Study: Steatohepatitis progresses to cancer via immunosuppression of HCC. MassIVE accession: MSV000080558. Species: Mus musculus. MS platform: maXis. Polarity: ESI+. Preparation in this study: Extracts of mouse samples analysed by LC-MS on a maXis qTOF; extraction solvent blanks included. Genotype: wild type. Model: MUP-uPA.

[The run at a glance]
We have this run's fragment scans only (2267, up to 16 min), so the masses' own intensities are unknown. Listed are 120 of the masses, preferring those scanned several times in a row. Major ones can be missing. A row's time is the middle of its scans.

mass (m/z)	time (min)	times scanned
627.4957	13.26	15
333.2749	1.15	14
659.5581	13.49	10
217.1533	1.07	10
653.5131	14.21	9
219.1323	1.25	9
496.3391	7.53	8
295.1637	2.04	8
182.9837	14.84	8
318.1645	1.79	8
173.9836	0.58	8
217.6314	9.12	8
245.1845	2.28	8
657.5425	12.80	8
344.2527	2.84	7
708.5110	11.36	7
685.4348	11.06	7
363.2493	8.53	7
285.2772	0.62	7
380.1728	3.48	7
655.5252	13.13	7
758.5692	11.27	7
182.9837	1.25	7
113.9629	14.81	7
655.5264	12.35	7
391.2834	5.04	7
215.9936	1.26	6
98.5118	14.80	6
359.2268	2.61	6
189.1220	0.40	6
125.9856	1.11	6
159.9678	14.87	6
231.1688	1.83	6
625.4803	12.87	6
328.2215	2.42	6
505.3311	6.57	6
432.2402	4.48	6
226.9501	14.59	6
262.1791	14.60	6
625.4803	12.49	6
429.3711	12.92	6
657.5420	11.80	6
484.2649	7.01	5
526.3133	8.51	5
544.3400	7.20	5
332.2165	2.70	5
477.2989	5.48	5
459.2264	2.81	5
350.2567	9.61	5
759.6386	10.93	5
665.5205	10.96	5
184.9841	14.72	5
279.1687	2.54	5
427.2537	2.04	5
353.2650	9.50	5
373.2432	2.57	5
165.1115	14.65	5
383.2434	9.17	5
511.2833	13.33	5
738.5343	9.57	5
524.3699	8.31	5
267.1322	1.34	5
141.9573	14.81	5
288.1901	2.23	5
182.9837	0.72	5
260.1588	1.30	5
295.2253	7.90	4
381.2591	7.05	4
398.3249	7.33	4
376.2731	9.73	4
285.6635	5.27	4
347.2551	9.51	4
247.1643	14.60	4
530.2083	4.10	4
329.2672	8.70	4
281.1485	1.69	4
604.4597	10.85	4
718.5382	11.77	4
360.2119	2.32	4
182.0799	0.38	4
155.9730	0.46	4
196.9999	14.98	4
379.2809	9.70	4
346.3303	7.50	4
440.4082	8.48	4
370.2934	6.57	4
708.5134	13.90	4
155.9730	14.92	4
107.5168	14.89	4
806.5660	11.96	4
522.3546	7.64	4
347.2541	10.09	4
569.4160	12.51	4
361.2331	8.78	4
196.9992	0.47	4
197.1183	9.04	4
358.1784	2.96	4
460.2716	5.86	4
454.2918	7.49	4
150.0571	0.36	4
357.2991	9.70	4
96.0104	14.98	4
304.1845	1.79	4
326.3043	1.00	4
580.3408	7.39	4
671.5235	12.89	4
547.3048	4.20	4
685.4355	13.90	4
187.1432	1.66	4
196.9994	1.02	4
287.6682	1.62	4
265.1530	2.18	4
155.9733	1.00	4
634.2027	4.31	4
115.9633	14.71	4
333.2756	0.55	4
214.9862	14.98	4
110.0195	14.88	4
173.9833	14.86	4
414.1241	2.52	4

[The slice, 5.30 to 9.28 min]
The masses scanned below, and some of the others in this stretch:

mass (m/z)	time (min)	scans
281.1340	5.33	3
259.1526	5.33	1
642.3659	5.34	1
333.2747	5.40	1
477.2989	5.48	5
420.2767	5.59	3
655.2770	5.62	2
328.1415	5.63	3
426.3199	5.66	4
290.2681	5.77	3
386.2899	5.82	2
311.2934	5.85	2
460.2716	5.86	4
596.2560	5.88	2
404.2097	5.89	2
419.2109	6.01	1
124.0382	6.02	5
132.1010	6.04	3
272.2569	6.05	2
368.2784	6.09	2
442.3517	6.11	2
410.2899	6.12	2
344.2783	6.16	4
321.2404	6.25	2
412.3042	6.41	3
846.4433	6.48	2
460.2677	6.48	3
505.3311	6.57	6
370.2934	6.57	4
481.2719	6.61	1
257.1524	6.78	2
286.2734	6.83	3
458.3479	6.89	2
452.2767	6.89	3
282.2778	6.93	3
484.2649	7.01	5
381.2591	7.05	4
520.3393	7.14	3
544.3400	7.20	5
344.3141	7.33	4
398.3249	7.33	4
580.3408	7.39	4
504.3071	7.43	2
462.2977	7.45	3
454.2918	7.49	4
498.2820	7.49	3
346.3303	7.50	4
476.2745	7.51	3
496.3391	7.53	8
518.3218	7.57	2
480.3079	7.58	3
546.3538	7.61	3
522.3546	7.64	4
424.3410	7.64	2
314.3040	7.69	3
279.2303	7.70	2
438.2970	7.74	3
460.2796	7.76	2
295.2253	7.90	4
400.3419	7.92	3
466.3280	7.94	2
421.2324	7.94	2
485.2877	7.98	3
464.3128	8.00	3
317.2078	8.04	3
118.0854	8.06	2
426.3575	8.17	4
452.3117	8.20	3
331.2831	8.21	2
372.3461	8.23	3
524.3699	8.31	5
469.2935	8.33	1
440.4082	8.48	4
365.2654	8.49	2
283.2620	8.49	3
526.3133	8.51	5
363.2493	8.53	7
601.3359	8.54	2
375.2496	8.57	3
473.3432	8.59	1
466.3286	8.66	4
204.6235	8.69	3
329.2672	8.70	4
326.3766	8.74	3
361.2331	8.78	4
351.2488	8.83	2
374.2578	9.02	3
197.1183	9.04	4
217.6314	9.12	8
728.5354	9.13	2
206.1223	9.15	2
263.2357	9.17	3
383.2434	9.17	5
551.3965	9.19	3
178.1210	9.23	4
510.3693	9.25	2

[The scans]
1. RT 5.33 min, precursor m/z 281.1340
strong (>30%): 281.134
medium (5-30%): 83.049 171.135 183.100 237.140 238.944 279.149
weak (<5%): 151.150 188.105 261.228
Best ion formula, uncertain: C13H22NaO5+. This ion alone may not settle the call.

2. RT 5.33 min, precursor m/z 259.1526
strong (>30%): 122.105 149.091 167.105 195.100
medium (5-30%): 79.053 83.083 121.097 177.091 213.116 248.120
Likely formula C13H22O5 ([M+H]+, ion C13H23O5+). Some main peaks are unassigned, so the spectrum may be mixed.

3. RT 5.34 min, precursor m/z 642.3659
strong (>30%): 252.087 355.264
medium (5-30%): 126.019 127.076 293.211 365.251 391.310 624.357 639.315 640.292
Best ion formula, uncertain: C33H56NO9S+. This scan alone may not settle the call. Estimated probability 0.70.
Peak formulas, by exact mass: 126.019 C5H4NO3+ | 127.076 C7H11O2+ | 624.357 C33H54NO8S+ (loss of H2O)

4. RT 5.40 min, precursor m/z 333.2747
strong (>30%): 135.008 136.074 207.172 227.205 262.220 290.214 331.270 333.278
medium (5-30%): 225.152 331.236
Best ion formula, uncertain: C20H38NaO2+. This ion alone may not settle the call. Some main peaks are unassigned, so the spectrum may be mixed.

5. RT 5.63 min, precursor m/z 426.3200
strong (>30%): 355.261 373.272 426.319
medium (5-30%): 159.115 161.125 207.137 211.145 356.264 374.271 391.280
Formula C24H40O5, ion [M+NH4]+. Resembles cholic acid (CC(CCC(=O)O)C1CCC2C3C(O)CC4CC(O)CCC4(C)C3CC(O)C12C) but not peak for peak; possibly an isomer.
Peak formulas, by exact mass: 159.115 C12H15+ | 355.261 C24H35O2+ | 373.272 C24H37O3+ (loss of 2 H2O + NH3) | 374.271 C23H36NO3+ | 391.280 C24H39O4+ (loss of H2O + NH3) | 426.319 C24H44NO5+ (precursor)

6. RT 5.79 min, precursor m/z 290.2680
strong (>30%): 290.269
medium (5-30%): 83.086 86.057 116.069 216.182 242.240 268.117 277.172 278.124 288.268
Best ion formula, uncertain: C16H36NO3+. This scan alone may not settle the call.

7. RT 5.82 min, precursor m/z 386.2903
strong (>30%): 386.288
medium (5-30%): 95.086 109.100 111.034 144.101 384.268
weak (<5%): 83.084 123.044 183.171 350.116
Best ion formula, uncertain: C21H40NO5+. This scan alone may not settle the call.

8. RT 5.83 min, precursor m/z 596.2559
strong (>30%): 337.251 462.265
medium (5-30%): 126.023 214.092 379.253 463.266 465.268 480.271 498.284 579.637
Best ion formula, uncertain: C26H46NO10S2+. Estimated probability 0.59. Likely class: Steroids and steroid derivatives.
Ranked candidates for C26H45NO10S2 [M+H]+: 0.20 3-Sulfocholyltaurine, CC(CCC(=O)NCCS(=O)(=O)O)C1CCC2C3C(O)CC4CC(OS(=O)(=O)O)CCC4(C)C3CC(O)C12C | 0.05 CC(CCC(=O)NCCS(=O)(=O)O)C1CCC2C3C(OS(=O)(=O)O)C(O)C4CC(O)CCC4(C)C3CCC12C | 0.05 CC(CCC(=O)NCCS(=O)(=O)O)C1CCC2C3C(OS(=O)(=O)O)CC4CC(O)CCC4(C)C3CC(O)C12C | 0.70 none of these
Peak formulas, by exact mass: 126.023 C2H8NO3S+ | 214.092 C6H16NO7+ | 498.284 C26H44NO6S+ (loss of H2O4S)

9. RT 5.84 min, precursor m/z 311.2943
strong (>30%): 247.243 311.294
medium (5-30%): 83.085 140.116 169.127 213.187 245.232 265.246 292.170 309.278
A weak lead: FA 18:1 ethyl ester, C20H38O2, [M+H]+. Some main peaks are unassigned, so the spectrum may be mixed.

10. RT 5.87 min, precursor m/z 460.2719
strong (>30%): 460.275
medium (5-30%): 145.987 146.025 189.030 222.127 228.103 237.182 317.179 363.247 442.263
Precursor loses H2O to 442.263.

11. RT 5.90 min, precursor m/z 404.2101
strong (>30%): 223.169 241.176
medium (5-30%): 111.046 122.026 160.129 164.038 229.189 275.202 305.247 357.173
Best ion formula, uncertain: C19H34NO6S+. This scan alone may not settle the call. Estimated probability 0.81.
Peak formulas, by exact mass: 122.026 C3H8NO2S+ | 164.038 C5H10NO3S+ | 223.169 C14H23O2+ | 241.176 C14H25O3+ | 275.202 C15H31O2S+ | 357.173 C18H29O5S+ (loss of CH5NO)

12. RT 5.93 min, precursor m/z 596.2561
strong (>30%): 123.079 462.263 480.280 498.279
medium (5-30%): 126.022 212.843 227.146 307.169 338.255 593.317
Best ion formula, uncertain: C26H46NO10S2+. Estimated probability 0.58.
Ranked candidates for C26H45NO10S2 [M+H]+: 0.19 3-Sulfocholyltaurine, CC(CCC(=O)NCCS(=O)(=O)O)C1CCC2C3C(O)CC4CC(OS(=O)(=O)O)CCC4(C)C3CC(O)C12C | 0.04 CC(CCC(=O)NCCS(=O)(=O)O)C1CCC2C3C(OS(=O)(=O)O)CC4CC(O)CCC4(C)C3CC(O)C12C | 0.04 CC(CCC(=O)NCCS(=O)(=O)O)C1CCC2C3C(OS(=O)(=O)O)C(O)C4CC(O)CCC4(C)C3CCC12C | 0.73 none of these
Peak formulas, by exact mass: 123.079 C8H11O+ | 126.022 C2H8NO3S+ | 227.146 C13H23OS+ | 338.255 C16H36NO6+

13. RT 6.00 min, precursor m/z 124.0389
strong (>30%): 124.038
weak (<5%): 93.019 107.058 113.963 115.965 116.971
Best ion formula, uncertain: C6H6NO2+.

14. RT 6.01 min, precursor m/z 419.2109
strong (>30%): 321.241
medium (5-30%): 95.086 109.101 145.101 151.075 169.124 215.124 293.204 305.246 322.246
By mass alone: 145.101 C11H13+, 95.086 C7H11+.

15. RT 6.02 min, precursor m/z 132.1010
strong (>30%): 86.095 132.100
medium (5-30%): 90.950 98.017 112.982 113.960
Likely formula C6H13NO2 ([M+H]+, ion C6H14NO2+). Estimated probability 0.88. Likely class: Carboxylic acids and derivatives.
Peak formulas, by exact mass: 86.095 C5H12N+ (loss of CH2O2) | 132.100 C6H14NO2+ (precursor)

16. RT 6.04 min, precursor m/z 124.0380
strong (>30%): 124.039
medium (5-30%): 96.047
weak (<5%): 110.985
Best ion formula, uncertain: C6H6NO2+. This scan alone may not settle the call.

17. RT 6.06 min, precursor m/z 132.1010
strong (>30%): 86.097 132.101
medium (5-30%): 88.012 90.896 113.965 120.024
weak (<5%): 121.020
Likely formula C6H13NO2 ([M+H]+, ion C6H14NO2+). Estimated probability 0.91. Likely class: Carboxylic acids and derivatives. This scan alone may not settle the call.
Ranked candidates for C6H13NO2 [M+H]+: 0.11 Isoleucine, CCC(C)C(N)C(=O)O | 0.04 Leucine, CC(C)CC(N)C(=O)O | 0.85 none of these
Peak formulas, by exact mass: 86.097 C5H12N+ (loss of CH2O2) | 132.101 C6H14NO2+ (precursor)

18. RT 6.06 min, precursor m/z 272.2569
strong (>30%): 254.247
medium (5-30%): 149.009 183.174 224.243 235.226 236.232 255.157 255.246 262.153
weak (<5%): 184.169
Likely formula C16H33NO2 ([M+H]+, ion C16H34NO2+). This scan alone may not settle the call. Estimated probability 0.79.
Peak formulas, by exact mass: 183.174 C12H23O+ (loss of C4H11NO) | 184.169 C11H22NO+ (loss of C5H12O) | 254.247 C16H32NO+ (loss of H2O)

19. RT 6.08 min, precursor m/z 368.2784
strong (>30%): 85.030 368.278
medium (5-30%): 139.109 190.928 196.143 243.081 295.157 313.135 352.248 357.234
Best ion formula, uncertain: C21H38NO4+.

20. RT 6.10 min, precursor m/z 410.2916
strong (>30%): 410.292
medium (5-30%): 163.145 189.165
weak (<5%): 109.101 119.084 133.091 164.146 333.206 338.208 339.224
Best ion formula, uncertain: C23H40NO5+. This scan alone may not settle the call.

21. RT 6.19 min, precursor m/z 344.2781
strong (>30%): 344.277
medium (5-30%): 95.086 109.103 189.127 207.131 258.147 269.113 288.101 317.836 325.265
Best ion formula, uncertain: C19H38NO4+.

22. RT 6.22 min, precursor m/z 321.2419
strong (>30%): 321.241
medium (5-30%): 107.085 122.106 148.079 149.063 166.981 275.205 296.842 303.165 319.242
Best ion formula, uncertain: C18H34NaO3+. This ion alone may not settle the call. Some main peaks are unassigned, so the spectrum may be mixed.

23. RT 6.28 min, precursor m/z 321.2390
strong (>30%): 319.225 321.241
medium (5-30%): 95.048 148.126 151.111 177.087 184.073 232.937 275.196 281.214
Precursor loses C2H6O to 275.196.

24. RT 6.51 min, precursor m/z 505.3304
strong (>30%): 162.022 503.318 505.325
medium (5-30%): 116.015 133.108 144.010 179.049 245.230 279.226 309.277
No confident match or formula.

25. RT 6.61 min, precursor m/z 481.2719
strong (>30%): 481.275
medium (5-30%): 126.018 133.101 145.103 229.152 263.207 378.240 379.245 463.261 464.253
Precursor loses H2O to 463.261. By mass alone: 126.018 C5H4NO3+.

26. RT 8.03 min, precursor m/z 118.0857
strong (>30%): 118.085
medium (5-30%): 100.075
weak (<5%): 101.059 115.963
The ion is C5H12NO2+. Estimated probability 0.99.
Peak formulas, by exact mass: 100.075 C5H10NO+ (loss of H2O) | 101.059 C5H9O2+ (loss of NH3) | 118.085 C5H12NO2+ (precursor)

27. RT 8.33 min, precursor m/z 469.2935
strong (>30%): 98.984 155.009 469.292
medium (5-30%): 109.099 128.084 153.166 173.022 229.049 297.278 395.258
Likely the lipid LPG O-16:1 (C22H45O8P, [M+H]+). This scan alone may not settle the call. Estimated probability 0.86.
Peak formulas, by exact mass: 98.984 H4O4P+ | 155.009 C3H8O5P+ | 297.278 C19H37O2+ | 469.292 C22H46O8P+ (precursor)

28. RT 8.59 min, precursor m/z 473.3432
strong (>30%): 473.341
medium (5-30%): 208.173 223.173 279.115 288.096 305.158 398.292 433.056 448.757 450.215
Unknown.

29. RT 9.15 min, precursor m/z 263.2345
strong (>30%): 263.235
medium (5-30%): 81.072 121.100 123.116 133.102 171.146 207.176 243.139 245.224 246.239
The ion is C18H31O+. This scan alone may not settle the call.

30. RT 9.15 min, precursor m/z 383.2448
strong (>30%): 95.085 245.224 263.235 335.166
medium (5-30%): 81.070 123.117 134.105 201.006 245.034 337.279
By mass alone: 123.117 C9H15+, 95.085 C7H11+, 81.070 C6H9+.

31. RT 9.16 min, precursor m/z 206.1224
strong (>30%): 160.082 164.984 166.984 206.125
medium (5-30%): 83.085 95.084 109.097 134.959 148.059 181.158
By mass alone: 83.085 C6H11+.

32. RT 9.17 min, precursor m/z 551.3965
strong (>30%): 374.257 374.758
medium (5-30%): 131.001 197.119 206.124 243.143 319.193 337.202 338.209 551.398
Best ion formula, uncertain: C31H56N2O4P+. This ion alone may not settle the call. Estimated probability 0.75.
Peak formulas, by exact mass: 243.143 C8H24N2O4P+ | 551.398 C31H56N2O4P+ (precursor)

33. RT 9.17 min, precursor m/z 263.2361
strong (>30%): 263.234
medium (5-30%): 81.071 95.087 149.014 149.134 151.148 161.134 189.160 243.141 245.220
The ion is C18H31O+.

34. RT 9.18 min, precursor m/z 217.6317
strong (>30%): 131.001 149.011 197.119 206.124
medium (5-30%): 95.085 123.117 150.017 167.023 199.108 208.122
No annotation.

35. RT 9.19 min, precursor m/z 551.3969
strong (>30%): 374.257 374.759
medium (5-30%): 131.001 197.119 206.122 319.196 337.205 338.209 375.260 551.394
Best ion formula, uncertain: C31H56N2O4P+. This ion alone may not settle the call. Estimated probability 0.75.

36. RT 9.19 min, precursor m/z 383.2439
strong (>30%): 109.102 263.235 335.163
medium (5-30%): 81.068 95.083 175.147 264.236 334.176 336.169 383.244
Best ion formula, uncertain: C21H35O6+. This spectrum alone may not be enough to confirm it. Estimated probability 0.58.
Peak formulas, by exact mass: 81.068 C6H9+ | 109.102 C8H13+ | 175.147 C13H19+ | 263.235 C18H31O+ | 383.244 C21H35O6+ (precursor)

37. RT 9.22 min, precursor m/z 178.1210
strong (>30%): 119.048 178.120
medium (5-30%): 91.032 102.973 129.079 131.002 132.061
Best ion formula, uncertain: C11H16NO+. This scan alone may not settle the call.

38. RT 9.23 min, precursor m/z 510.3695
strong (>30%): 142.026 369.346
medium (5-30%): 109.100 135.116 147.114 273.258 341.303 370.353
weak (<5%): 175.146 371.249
[M+H]+ of C29H52NO4P; probably CC(C)CCCC(C)C1CCC2C3CC=C4CC(OP(=O)(O)OCCN)CCC4(C)C3CCC12C or a near isomer. Estimated probability 0.71. Likely class: Steroids and steroid derivatives.
Ranked candidates for C29H52NO4P [M+H]+: 0.33 CC(C)CCCC(C)C1CCC2C3CC=C4CC(OP(=O)(O)OCCN)CCC4(C)C3CCC12C | 0.67 none of these
Peak formulas, by exact mass: 109.100 C8H13+ | 135.116 C10H15+ | 142.026 C2H9NO4P+ | 175.146 C13H19+ | 273.258 C20H33+ | 369.346 C27H45+

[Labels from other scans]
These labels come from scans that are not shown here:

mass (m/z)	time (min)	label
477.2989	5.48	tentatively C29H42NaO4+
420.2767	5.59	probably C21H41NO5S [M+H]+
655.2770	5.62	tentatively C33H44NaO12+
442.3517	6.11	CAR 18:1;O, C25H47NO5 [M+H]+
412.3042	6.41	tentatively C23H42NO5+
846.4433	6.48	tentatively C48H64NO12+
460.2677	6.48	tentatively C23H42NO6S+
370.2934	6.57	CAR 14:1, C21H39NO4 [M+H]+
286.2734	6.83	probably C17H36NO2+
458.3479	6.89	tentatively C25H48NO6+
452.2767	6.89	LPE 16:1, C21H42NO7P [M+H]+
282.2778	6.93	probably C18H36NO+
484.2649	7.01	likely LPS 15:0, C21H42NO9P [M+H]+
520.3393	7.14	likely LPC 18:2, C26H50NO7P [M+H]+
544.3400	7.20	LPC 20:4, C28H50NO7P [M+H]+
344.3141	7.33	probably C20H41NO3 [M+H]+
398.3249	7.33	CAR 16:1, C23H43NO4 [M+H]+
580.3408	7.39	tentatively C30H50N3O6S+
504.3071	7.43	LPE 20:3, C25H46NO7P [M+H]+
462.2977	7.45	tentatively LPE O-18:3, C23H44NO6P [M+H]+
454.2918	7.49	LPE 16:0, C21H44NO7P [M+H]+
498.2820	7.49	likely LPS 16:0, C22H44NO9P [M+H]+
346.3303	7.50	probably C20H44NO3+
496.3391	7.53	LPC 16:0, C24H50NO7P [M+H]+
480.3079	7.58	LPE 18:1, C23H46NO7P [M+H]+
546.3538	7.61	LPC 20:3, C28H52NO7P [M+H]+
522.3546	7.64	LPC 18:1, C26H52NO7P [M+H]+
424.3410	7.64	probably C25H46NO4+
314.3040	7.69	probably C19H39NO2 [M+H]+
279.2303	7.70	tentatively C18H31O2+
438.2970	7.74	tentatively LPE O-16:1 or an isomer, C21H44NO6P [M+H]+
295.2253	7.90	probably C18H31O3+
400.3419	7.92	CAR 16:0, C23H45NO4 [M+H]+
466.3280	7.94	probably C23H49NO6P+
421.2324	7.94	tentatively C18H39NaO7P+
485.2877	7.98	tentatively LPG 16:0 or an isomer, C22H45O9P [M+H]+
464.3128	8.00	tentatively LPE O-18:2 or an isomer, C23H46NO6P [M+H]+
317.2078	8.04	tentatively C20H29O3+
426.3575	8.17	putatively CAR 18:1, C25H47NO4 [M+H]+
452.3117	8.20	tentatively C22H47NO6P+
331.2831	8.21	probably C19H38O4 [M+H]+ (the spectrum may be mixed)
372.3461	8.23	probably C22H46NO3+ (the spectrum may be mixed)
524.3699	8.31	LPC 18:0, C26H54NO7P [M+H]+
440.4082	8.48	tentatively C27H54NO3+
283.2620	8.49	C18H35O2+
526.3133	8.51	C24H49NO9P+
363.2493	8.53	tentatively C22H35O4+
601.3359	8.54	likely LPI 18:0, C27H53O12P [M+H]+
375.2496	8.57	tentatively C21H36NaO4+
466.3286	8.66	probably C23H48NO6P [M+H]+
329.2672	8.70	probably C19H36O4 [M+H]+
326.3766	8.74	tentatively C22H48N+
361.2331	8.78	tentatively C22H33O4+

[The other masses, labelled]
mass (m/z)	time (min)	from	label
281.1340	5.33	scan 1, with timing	probably [M+Na]+ of the molecule that gives 259.1526 (C13H22O5)
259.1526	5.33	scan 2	probably C13H22O5 [M+H]+ (the spectrum may be mixed)
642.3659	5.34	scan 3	tentatively C33H56NO9S+
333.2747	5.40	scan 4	tentatively C20H38NaO2+ (the spectrum may be mixed)
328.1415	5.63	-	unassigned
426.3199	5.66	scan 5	tentatively cholic acid or an isomer, C24H40O5 [M+NH4]+
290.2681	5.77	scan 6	tentatively C16H36NO3+
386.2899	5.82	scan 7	tentatively C21H40NO5+
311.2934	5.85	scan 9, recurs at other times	tentatively FA 18:1 ethyl ester, C20H38O2 [M+H]+ (the spectrum may be mixed) (perhaps background, or a peak's tail)
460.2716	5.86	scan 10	unassigned
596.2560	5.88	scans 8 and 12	tentatively C26H46NO10S2+
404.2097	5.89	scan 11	tentatively C19H34NO6S+
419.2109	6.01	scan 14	unassigned
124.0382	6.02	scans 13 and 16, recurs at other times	tentatively C6H6NO2+ (perhaps background, or a peak's tail)
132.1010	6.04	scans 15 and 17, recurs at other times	probably C6H13NO2 [M+H]+ (perhaps background, or a peak's tail)
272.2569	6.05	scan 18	probably C16H33NO2 [M+H]+
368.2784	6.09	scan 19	tentatively C21H38NO4+
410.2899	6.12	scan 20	tentatively C23H40NO5+
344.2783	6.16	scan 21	tentatively C19H38NO4+
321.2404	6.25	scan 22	tentatively C18H34NaO3+ (the spectrum may be mixed)
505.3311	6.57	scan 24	unassigned
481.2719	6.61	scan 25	unassigned
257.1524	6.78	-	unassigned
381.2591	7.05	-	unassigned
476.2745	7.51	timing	probably [M+Na]+ of the molecule that gives 454.2918 (LPE 16:0)
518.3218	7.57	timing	probably [M+Na]+ of the molecule that gives 496.3391 (LPC 16:0)
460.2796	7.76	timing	probably [M+Na]+ of the molecule that gives 438.2970 (tentatively LPE O-16:1 or an isomer)
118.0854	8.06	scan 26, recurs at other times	C5H12NO2+ (perhaps background, or a peak's tail)
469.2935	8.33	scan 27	likely LPG O-16:1, C22H45O8P [M+H]+
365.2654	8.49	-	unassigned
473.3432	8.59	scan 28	unassigned
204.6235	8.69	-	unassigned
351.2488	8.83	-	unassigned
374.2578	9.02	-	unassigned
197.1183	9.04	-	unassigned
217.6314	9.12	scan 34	unassigned
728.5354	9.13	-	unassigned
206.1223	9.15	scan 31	unassigned
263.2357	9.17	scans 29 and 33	probably C18H31O+
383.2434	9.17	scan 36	tentatively C21H35O6+
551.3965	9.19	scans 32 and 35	tentatively C31H56N2O4P+
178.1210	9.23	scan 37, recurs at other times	tentatively C11H16NO+ (perhaps background, or a peak's tail)
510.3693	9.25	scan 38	likely CC(C)CCCC(C)C1CCC2C3CC=C4CC(OP(=O)(O)OCCN)CCC4(C)C3CCC12C or an isomer, C29H52NO4P [M+H]+

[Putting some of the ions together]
- At 5.33 min, 2 masses probably come from one molecule, C13H22O5: 259.1526 [M+H]+ and 281.1340 [M+Na]+.
- At 7.49 min, 2 masses probably come from one molecule, LPE 16:0 (C21H44NO7P): 454.2918 [M+H]+ and 476.2745 [M+Na]+.
- At 7.53 min, 2 masses probably come from one molecule, LPC 16:0 (C24H50NO7P): 496.3391 [M+H]+ and 518.3218 [M+Na]+.
- At 7.74 min, 2 masses probably come from one molecule, tentatively LPE O-16:1 or an isomer (C21H44NO6P): 438.2970 [M+H]+ and 460.2796 [M+Na]+.